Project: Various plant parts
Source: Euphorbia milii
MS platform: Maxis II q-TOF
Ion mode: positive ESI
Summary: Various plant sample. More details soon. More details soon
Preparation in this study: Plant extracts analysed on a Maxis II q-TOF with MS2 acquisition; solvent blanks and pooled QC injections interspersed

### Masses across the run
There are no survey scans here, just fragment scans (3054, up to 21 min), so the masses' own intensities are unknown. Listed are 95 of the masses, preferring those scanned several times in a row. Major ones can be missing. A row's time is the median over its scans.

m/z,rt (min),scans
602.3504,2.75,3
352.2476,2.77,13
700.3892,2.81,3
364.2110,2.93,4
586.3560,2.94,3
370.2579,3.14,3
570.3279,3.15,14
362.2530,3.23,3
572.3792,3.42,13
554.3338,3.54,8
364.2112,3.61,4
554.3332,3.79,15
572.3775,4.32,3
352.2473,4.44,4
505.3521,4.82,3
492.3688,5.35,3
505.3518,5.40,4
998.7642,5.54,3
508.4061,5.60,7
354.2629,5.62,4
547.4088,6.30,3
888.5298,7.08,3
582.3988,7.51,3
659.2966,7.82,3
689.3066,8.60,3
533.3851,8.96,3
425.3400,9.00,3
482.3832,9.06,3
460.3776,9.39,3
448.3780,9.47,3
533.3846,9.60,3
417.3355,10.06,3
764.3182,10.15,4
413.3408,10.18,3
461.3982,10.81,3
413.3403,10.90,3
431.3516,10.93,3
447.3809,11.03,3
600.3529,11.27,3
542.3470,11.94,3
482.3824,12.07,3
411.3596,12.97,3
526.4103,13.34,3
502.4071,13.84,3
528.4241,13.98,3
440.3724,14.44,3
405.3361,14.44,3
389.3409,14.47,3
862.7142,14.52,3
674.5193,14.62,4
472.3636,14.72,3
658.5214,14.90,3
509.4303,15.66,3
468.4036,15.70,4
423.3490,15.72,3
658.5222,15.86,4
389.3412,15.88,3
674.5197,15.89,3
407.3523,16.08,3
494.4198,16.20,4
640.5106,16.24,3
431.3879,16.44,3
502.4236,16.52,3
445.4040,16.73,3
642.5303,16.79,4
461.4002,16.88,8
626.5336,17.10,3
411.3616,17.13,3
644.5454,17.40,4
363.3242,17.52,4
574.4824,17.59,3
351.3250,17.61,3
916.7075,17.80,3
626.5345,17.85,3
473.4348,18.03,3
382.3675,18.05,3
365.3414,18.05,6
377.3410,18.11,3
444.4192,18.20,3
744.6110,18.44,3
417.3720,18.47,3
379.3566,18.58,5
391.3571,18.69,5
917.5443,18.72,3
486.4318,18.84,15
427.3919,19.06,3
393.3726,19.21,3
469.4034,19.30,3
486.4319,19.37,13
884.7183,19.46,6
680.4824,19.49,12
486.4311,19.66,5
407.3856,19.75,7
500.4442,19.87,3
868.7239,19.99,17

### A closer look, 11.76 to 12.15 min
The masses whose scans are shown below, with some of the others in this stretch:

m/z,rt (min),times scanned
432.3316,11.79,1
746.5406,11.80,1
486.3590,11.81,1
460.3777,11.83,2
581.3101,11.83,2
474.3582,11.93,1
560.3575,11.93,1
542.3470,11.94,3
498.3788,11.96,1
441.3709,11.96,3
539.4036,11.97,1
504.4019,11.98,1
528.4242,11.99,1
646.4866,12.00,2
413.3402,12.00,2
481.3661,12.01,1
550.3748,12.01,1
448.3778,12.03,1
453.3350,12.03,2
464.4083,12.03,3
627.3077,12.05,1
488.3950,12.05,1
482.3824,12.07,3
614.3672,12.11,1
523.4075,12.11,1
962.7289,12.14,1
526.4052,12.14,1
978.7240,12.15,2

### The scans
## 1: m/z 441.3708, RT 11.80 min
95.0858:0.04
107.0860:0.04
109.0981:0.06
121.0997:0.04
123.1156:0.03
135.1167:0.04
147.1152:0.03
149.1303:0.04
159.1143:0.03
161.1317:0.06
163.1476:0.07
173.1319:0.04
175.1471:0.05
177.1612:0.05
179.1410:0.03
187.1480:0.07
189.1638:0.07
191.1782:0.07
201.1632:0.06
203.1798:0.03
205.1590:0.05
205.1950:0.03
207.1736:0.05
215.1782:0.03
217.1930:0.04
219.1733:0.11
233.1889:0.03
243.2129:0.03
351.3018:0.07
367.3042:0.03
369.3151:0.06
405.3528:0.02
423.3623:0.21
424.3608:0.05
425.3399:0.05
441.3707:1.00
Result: The ion is C30H49O2+. Class: Prenol lipids.
Fragment ions: 441.3707 precursor | 425.3399 C29H45O2+ | 423.3623 C30H47O+ | 405.3528 C30H45+ | 369.3151 C26H41O+ | 351.3018 C26H39+ | 243.2129 C18H27+ | 233.1889 C16H25O+ | 219.1733 C15H23O+ | 217.1930 C16H25+ | 215.1782 C16H23+ | 207.1736 C14H23O+ | 205.1950 C15H25+ | 205.1590 C14H21O+ | 203.1798 C15H23+ | 201.1632 C15H21+ | 191.1782 C14H23+ | 189.1638 C14H21+ | 187.1480 C14H19+ | 179.1410 C12H19O+ | 175.1471 C13H19+ | 173.1319 C13H17+ | 163.1476 C12H19+ | 147.1152 C11H15+ | 135.1167 C10H15+ | 123.1156 C9H15+ | 107.0860 C8H11+ | 95.0858 C7H11+

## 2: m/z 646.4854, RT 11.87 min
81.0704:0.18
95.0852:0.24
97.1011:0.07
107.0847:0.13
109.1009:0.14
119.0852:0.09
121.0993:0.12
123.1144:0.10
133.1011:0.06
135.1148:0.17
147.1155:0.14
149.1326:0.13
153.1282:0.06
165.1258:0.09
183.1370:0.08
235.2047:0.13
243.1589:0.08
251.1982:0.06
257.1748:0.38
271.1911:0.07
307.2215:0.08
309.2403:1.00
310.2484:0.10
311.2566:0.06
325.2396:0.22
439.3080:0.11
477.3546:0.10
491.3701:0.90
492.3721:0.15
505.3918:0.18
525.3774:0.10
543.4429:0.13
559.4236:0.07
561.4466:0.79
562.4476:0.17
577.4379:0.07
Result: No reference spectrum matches. Candidate ion formulas, none certain: C42H64NO4+ 0.18. By mass alone: 97.1011 C7H13+, 81.0704 C6H9+.

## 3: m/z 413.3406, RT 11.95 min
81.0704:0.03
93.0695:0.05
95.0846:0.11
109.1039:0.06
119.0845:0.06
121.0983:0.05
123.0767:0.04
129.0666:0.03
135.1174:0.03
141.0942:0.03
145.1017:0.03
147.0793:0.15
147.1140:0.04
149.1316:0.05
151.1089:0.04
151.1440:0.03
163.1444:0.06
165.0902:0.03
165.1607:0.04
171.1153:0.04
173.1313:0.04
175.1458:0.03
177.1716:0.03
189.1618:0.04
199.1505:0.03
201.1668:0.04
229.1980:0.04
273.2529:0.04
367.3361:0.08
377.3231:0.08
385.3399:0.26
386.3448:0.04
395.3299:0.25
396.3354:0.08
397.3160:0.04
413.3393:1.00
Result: Tentative composition C28H45O2+. Possibly formed in the source.
Fragment ions: 413.3393 precursor | 395.3299 C28H43O+ | 377.3231 C28H41+ | 367.3361 C27H43+ | 189.1618 C14H21+ | 175.1458 C13H19+ | 173.1313 C13H17+ | 171.1153 C13H15+ | 165.0902 C10H13O2+ | 147.0793 C10H11O+ | 145.1017 C11H13+ | 135.1174 C10H15+ | 119.0845 C9H11+ | 95.0846 C7H11+ | 93.0695 C7H9+ | 81.0704 C6H9+

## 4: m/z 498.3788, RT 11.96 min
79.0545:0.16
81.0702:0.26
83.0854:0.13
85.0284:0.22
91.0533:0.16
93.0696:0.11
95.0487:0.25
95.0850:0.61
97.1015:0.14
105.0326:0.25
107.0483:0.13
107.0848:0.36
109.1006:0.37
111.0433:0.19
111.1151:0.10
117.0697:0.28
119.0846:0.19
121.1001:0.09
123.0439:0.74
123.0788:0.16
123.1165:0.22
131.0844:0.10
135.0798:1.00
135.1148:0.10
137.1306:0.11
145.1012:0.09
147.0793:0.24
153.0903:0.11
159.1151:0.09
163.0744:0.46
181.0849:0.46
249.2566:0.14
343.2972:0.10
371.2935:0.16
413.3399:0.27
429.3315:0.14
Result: Tentative composition C28H52NO6+.
Fragment ions: 371.2935 C25H39O2+ | 249.2566 C18H33+ | 181.0849 C10H13O3+ | 163.0744 C10H11O2+ | 159.1151 C12H15+ | 153.0903 C9H13O2+ | 147.0793 C10H11O+ | 145.1012 C11H13+ | 137.1306 C10H17+ | 135.1148 C10H15+ | 135.0798 C9H11O+ | 131.0844 C10H11+ | 123.1165 C9H15+ | 123.0788 C8H11O+ | 123.0439 C7H7O2+ | 119.0846 C9H11+ | 117.0697 C9H9+ | 111.1151 C8H15+ | 111.0433 C6H7O2+ | 109.1006 C8H13+ | 107.0848 C8H11+ | 107.0483 C7H7O+ | 105.0326 C7H5O+ | 97.1015 C7H13+ | 95.0850 C7H11+ | 95.0487 C6H7O+ | 93.0696 C7H9+ | 91.0533 C7H7+ | 85.0284 C4H5O2+ | 83.0854 C6H11+ | 81.0702 C6H9+ | 79.0545 C6H7+

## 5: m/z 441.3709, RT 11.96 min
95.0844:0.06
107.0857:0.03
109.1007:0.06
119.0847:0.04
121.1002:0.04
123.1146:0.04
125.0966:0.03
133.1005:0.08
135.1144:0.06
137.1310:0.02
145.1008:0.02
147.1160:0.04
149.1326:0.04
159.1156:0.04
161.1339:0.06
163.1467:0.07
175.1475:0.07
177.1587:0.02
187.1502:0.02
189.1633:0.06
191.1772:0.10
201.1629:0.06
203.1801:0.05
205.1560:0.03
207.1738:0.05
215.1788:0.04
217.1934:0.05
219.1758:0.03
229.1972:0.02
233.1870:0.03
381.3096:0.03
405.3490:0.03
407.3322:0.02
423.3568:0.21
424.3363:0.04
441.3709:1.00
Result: The ion is C30H49O2+.
Fragment ions: 441.3709 precursor | 423.3568 C30H47O+ | 407.3322 C29H43O+ | 405.3490 C30H45+ | 233.1870 C16H25O+ | 229.1972 C17H25+ | 219.1758 C15H23O+ | 217.1934 C16H25+ | 215.1788 C16H23+ | 207.1738 C14H23O+ | 205.1560 C14H21O+ | 203.1801 C15H23+ | 201.1629 C15H21+ | 191.1772 C14H23+ | 189.1633 C14H21+ | 175.1475 C13H19+ | 163.1467 C12H19+ | 159.1156 C12H15+ | 147.1160 C11H15+ | 145.1008 C11H13+ | 137.1310 C10H17+ | 125.0966 C8H13O+ | 119.0847 C9H11+ | 109.1007 C8H13+ | 107.0857 C8H11+ | 95.0844 C7H11+

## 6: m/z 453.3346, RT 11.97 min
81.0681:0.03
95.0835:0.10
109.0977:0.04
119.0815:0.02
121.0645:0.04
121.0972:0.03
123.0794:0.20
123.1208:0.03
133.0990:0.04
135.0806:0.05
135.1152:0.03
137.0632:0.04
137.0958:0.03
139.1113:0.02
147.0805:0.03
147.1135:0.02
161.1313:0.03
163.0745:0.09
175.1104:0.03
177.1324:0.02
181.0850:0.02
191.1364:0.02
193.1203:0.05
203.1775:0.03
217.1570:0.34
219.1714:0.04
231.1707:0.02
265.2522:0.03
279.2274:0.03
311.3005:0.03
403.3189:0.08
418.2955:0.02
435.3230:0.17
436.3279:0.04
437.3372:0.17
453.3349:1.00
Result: Tentative composition C28H46NaO3+. Another ion of the same compound would help confirm this.
Fragment ions: 453.3349 precursor | 435.3230 C28H44NaO2+ | 279.2274 C16H32NaO2+ | 231.1707 C14H24NaO+ | 147.0805 C10H11O+ | 139.1113 C9H15O+ | 137.0958 C9H13O+ | 135.0806 C9H11O+ | 121.0645 C8H9O+

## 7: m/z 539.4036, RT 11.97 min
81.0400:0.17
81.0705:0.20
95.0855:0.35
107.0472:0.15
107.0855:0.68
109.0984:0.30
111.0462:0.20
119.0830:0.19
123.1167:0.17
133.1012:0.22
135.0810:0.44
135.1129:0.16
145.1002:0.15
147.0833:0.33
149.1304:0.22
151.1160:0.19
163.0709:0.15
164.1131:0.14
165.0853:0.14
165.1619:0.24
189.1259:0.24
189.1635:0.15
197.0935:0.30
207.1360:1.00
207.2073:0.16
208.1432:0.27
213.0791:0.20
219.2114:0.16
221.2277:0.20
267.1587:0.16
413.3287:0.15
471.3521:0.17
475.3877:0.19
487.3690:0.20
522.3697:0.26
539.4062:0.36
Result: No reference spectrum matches. No formula scored well. Mass differences fit CH2O2 + H2O to 475.3877. By mass alone: 81.0705 C6H9+.

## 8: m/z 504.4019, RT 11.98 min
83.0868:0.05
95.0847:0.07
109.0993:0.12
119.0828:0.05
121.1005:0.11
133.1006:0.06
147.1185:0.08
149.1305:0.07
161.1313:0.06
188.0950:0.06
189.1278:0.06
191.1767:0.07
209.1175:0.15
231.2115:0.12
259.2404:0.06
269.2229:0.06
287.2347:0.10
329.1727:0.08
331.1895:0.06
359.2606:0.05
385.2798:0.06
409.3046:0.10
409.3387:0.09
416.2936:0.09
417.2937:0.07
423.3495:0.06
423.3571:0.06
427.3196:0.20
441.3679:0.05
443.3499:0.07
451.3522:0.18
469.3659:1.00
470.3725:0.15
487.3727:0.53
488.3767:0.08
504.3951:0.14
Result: Tentative composition C31H54NO4+.
Fragment ions: 487.3727 C31H51O4+ | 469.3659 C31H49O3+ | 451.3522 C31H47O2+ | 443.3499 C29H47O3+ | 441.3679 C30H49O2+ | 427.3196 C28H43O3+ | 423.3571 C30H47O+ | 409.3046 C28H41O2+ | 359.2606 C23H35O3+ | 287.2347 C20H31O+ | 269.2229 C20H29+ | 259.2404 C19H31+ | 231.2115 C17H27+ | 209.1175 C12H17O3+ | 189.1278 C13H17O+ | 109.0993 C8H13+ | 95.0847 C7H11+ | 83.0868 C6H11+

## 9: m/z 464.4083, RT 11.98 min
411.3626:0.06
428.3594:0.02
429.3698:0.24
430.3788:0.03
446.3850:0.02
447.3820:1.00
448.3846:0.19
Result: Ion C29H54NO3+, likely [M+NH4]+ of C29H50O3; structure open.
Fragment ions: 447.3820 C29H51O3+ | 429.3698 C29H49O2+ | 411.3626 C29H47O+

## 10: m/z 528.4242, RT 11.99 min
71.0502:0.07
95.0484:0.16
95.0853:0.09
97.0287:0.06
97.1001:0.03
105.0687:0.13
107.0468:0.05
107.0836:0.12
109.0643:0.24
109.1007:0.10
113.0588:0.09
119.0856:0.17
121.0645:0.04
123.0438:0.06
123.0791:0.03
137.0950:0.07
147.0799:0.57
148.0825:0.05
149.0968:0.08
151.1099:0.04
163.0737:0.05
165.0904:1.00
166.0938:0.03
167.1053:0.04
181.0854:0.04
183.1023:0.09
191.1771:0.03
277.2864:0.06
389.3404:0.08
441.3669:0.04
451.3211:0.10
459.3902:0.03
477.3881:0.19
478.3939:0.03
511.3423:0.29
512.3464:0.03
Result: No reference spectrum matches. Candidate ion formulas, none certain: C30H58NO6+ 0.52. Under C30H58NO6+: assigned product ions: 277.2864 C20H37+, 183.1023 C10H15O3+, 165.0904 C10H13O2+, 163.0737 C10H11O2+, 149.0968 C10H13O+, 147.0799 C10H11O+, 137.0950 C9H13O+, 123.0438 C7H7O2+, 119.0856 C9H11+, 113.0588 C6H9O2+, 109.1007 C8H13+, 109.0643 C7H9O+, 107.0836 C8H11+, 105.0687 C8H9+, 97.0287 C5H5O2+, 95.0853 C7H11+, 95.0484 C6H7O+, 71.0502 C4H7O+.

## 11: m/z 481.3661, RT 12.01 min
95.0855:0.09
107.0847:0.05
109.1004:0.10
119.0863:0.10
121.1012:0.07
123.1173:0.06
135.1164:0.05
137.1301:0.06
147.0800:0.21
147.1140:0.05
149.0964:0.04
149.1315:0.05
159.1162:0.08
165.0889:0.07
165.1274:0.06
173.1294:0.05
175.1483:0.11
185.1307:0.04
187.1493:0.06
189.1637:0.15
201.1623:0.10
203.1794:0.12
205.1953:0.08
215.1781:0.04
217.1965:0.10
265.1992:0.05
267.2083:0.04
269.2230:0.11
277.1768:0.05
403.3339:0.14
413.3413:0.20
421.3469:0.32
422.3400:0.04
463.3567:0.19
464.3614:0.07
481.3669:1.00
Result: The ion is C32H49O3+.
Fragment ions: 481.3669 precursor | 463.3567 C32H47O2+ | 421.3469 C30H45O+ | 413.3413 C28H45O2+ | 403.3339 C30H43+ | 277.1768 C17H25O3+ | 269.2230 C20H29+ | 267.2083 C20H27+ | 217.1965 C16H25+ | 215.1781 C16H23+ | 205.1953 C15H25+ | 203.1794 C15H23+ | 201.1623 C15H21+ | 189.1637 C14H21+ | 187.1493 C14H19+ | 185.1307 C14H17+ | 175.1483 C13H19+ | 165.1274 C11H17O+ | 165.0889 C10H13O2+ | 159.1162 C12H15+ | 149.0964 C10H13O+ | 147.0800 C10H11O+ | 135.1164 C10H15+ | 123.1173 C9H15+ | 119.0863 C9H11+ | 109.1004 C8H13+ | 107.0847 C8H11+ | 95.0855 C7H11+

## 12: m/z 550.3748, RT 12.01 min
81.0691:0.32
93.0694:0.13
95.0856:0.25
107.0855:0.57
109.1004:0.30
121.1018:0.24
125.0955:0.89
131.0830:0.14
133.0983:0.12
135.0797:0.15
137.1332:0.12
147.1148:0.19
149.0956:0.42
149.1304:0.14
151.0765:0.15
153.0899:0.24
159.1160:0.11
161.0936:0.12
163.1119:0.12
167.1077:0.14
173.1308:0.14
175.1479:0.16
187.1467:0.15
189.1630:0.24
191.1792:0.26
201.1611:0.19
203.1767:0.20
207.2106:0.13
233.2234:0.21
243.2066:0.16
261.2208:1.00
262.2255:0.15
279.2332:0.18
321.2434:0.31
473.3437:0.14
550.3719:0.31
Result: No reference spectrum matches. Candidate ion formulas, none certain: C31H52NO7+ 0.51. Under C31H52NO7+: assigned product ions: 473.3437 C26H49O7+, 321.2434 C20H33O3+, 279.2332 C18H31O2+, 261.2208 C18H29O+, 233.2234 C17H29+, 207.2106 C15H27+, 203.1767 C15H23+, 201.1611 C15H21+, 191.1792 C14H23+, 189.1630 C14H21+, 187.1467 C14H19+, 175.1479 C13H19+, 173.1308 C13H17+, 167.1077 C10H15O2+, 163.1119 C11H15O+, 159.1160 C12H15+, 153.0899 C9H13O2+, 151.0765 C9H11O2+, 149.0956 C10H13O+, 147.1148 C11H15+, 137.1332 C10H17+, 135.0797 C9H11O+, 125.0955 C8H13O+, 109.1004 C8H13+, 107.0855 C8H11+, 95.0856 C7H11+, 93.0694 C7H9+, 81.0691 C6H9+.

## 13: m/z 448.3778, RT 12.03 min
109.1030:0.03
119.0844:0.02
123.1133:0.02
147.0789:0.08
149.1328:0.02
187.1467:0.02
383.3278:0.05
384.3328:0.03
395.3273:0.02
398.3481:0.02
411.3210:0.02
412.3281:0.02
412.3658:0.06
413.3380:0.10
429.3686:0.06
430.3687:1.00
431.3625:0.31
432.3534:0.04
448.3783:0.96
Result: The ion is C28H50NO3+.
Fragment ions: 448.3783 precursor | 430.3687 C28H48NO2+ | 413.3380 C28H45O2+ | 383.3278 C27H43O+ | 147.0789 C10H11O+

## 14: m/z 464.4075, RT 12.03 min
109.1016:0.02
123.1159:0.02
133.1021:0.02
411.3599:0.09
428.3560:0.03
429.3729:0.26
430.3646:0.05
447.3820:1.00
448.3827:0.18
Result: Ion C29H54NO3+, likely [M+NH4]+ of C29H50O3; structure open.
Fragment ions: 447.3820 C29H51O3+ | 430.3646 C28H48NO2+ | 429.3729 C29H49O2+ | 411.3599 C29H47O+

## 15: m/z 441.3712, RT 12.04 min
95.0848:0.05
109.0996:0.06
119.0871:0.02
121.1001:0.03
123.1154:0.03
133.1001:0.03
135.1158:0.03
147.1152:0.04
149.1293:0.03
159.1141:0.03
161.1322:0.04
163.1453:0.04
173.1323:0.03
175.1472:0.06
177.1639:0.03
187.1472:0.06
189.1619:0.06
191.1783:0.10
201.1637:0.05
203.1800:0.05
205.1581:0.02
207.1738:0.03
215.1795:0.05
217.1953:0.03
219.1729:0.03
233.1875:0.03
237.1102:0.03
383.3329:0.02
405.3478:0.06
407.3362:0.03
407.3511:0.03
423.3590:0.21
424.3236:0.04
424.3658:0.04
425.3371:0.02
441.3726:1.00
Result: The ion is C30H49O2+.
Fragment ions: 441.3726 precursor | 425.3371 C29H45O2+ | 423.3590 C30H47O+ | 405.3478 C30H45+ | 383.3329 C27H43O+ | 233.1875 C16H25O+ | 219.1729 C15H23O+ | 217.1953 C16H25+ | 215.1795 C16H23+ | 207.1738 C14H23O+ | 205.1581 C14H21O+ | 203.1800 C15H23+ | 201.1637 C15H21+ | 191.1783 C14H23+ | 189.1619 C14H21+ | 187.1472 C14H19+ | 177.1639 C13H21+ | 175.1472 C13H19+ | 173.1323 C13H17+ | 147.1152 C11H15+ | 135.1158 C10H15+ | 123.1154 C9H15+ | 119.0871 C9H11+ | 109.0996 C8H13+ | 95.0848 C7H11+

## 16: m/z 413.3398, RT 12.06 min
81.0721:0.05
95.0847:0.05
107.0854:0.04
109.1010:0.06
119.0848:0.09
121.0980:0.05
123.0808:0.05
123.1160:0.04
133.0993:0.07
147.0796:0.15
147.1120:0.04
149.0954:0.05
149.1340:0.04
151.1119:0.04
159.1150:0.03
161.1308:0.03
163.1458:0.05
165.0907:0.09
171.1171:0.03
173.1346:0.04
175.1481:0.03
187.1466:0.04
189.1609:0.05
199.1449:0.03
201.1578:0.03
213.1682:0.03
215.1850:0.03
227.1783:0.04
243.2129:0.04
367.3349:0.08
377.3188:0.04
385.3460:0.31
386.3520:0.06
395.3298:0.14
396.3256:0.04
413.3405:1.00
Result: Tentative composition C28H45O2+. Possibly formed in the source.
Fragment ions: 413.3405 precursor | 395.3298 C28H43O+ | 385.3460 C27H45O+ | 377.3188 C28H41+ | 367.3349 C27H43+ | 243.2129 C18H27+ | 227.1783 C17H23+ | 187.1466 C14H19+ | 175.1481 C13H19+ | 171.1171 C13H15+ | 165.0907 C10H13O2+ | 159.1150 C12H15+ | 151.1119 C10H15O+ | 149.0954 C10H13O+ | 147.0796 C10H11O+ | 123.1160 C9H15+ | 123.0808 C8H11O+ | 119.0848 C9H11+ | 109.1010 C8H13+ | 107.0854 C8H11+ | 95.0847 C7H11+

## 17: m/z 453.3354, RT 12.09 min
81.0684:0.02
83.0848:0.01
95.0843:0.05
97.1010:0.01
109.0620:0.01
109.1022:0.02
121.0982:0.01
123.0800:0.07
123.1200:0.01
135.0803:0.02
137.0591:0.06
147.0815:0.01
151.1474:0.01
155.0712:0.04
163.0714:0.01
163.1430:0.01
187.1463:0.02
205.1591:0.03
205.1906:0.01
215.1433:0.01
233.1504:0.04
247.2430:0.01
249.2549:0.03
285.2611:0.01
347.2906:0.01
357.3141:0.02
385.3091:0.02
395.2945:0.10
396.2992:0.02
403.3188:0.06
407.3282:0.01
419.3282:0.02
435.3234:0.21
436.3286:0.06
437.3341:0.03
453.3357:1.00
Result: The ion is C28H46NaO3+. Another ion of the same compound would help confirm this.
Fragment ions: 453.3357 precursor | 435.3234 C28H44NaO2+ | 407.3282 C27H44NaO+ | 247.2430 C18H31+ | 215.1433 C15H19O+ | 205.1591 C14H21O+ | 163.0714 C8H12NaO2+ | 155.0712 C8H11O3+ | 151.1474 C11H19+ | 147.0815 C10H11O+ | 137.0591 C8H9O2+ | 135.0803 C9H11O+ | 123.0800 C8H11O+ | 109.1022 C8H13+ | 109.0620 C5H10NaO+ | 97.1010 C7H13+ | 83.0848 C6H11+

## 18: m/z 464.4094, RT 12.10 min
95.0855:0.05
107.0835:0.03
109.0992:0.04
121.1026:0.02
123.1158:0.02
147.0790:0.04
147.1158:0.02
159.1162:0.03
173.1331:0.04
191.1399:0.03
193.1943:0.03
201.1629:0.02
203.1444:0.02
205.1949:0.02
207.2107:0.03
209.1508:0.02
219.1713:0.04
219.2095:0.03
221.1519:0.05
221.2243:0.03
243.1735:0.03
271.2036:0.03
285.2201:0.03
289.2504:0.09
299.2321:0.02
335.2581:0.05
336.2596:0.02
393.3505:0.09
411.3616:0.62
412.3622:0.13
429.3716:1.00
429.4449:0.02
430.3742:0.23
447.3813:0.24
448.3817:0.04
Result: Ion C29H54NO3+, likely [M+NH4]+ of C29H50O3; structure open.
Fragment ions: 447.3813 C29H51O3+ | 429.3716 C29H49O2+ | 411.3616 C29H47O+ | 393.3505 C29H45+ | 335.2581 C21H35O3+ | 289.2504 C20H33O+ | 221.1519 C14H21O2+ | 219.1713 C15H23O+ | 109.0992 C8H13+ | 95.0855 C7H11+

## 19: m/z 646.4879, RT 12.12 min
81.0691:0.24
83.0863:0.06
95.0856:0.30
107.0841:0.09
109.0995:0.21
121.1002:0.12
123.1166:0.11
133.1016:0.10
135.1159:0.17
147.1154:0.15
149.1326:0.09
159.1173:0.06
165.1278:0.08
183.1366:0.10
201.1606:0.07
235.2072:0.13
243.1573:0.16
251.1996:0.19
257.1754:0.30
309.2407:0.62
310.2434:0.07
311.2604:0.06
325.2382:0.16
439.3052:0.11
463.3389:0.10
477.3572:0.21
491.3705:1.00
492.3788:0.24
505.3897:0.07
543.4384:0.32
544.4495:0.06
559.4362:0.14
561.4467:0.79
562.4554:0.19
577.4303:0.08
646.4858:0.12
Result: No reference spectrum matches. Candidate ion formulas, none certain: C35H69NO7P+ 0.09. By mass alone: 83.0863 C6H11+.

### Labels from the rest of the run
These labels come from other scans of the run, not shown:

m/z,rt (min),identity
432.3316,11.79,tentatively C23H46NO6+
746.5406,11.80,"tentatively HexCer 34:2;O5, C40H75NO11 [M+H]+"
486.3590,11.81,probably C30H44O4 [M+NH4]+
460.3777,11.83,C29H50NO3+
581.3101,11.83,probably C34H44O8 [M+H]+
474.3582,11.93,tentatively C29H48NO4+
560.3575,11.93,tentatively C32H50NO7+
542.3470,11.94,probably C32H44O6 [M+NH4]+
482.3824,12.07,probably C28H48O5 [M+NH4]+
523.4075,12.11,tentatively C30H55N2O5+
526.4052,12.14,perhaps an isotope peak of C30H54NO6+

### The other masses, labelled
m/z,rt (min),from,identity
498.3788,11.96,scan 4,tentatively C28H52NO6+
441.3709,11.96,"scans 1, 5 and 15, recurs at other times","C30H49O2+ (perhaps background, or a peak's tail)"
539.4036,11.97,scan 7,unlabelled
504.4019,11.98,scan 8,tentatively C31H54NO4+
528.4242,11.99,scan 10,unlabelled
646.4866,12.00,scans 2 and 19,unlabelled
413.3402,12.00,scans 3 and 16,tentatively C28H45O2+
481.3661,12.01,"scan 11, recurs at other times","C32H49O3+ (perhaps background, or a peak's tail)"
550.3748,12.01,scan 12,unlabelled
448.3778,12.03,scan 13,C28H50NO3+
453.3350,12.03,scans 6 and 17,tentatively C28H46NaO3+
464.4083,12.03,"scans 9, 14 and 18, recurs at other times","probably C29H50O3 [M+NH4]+ (perhaps background, or a peak's tail)"
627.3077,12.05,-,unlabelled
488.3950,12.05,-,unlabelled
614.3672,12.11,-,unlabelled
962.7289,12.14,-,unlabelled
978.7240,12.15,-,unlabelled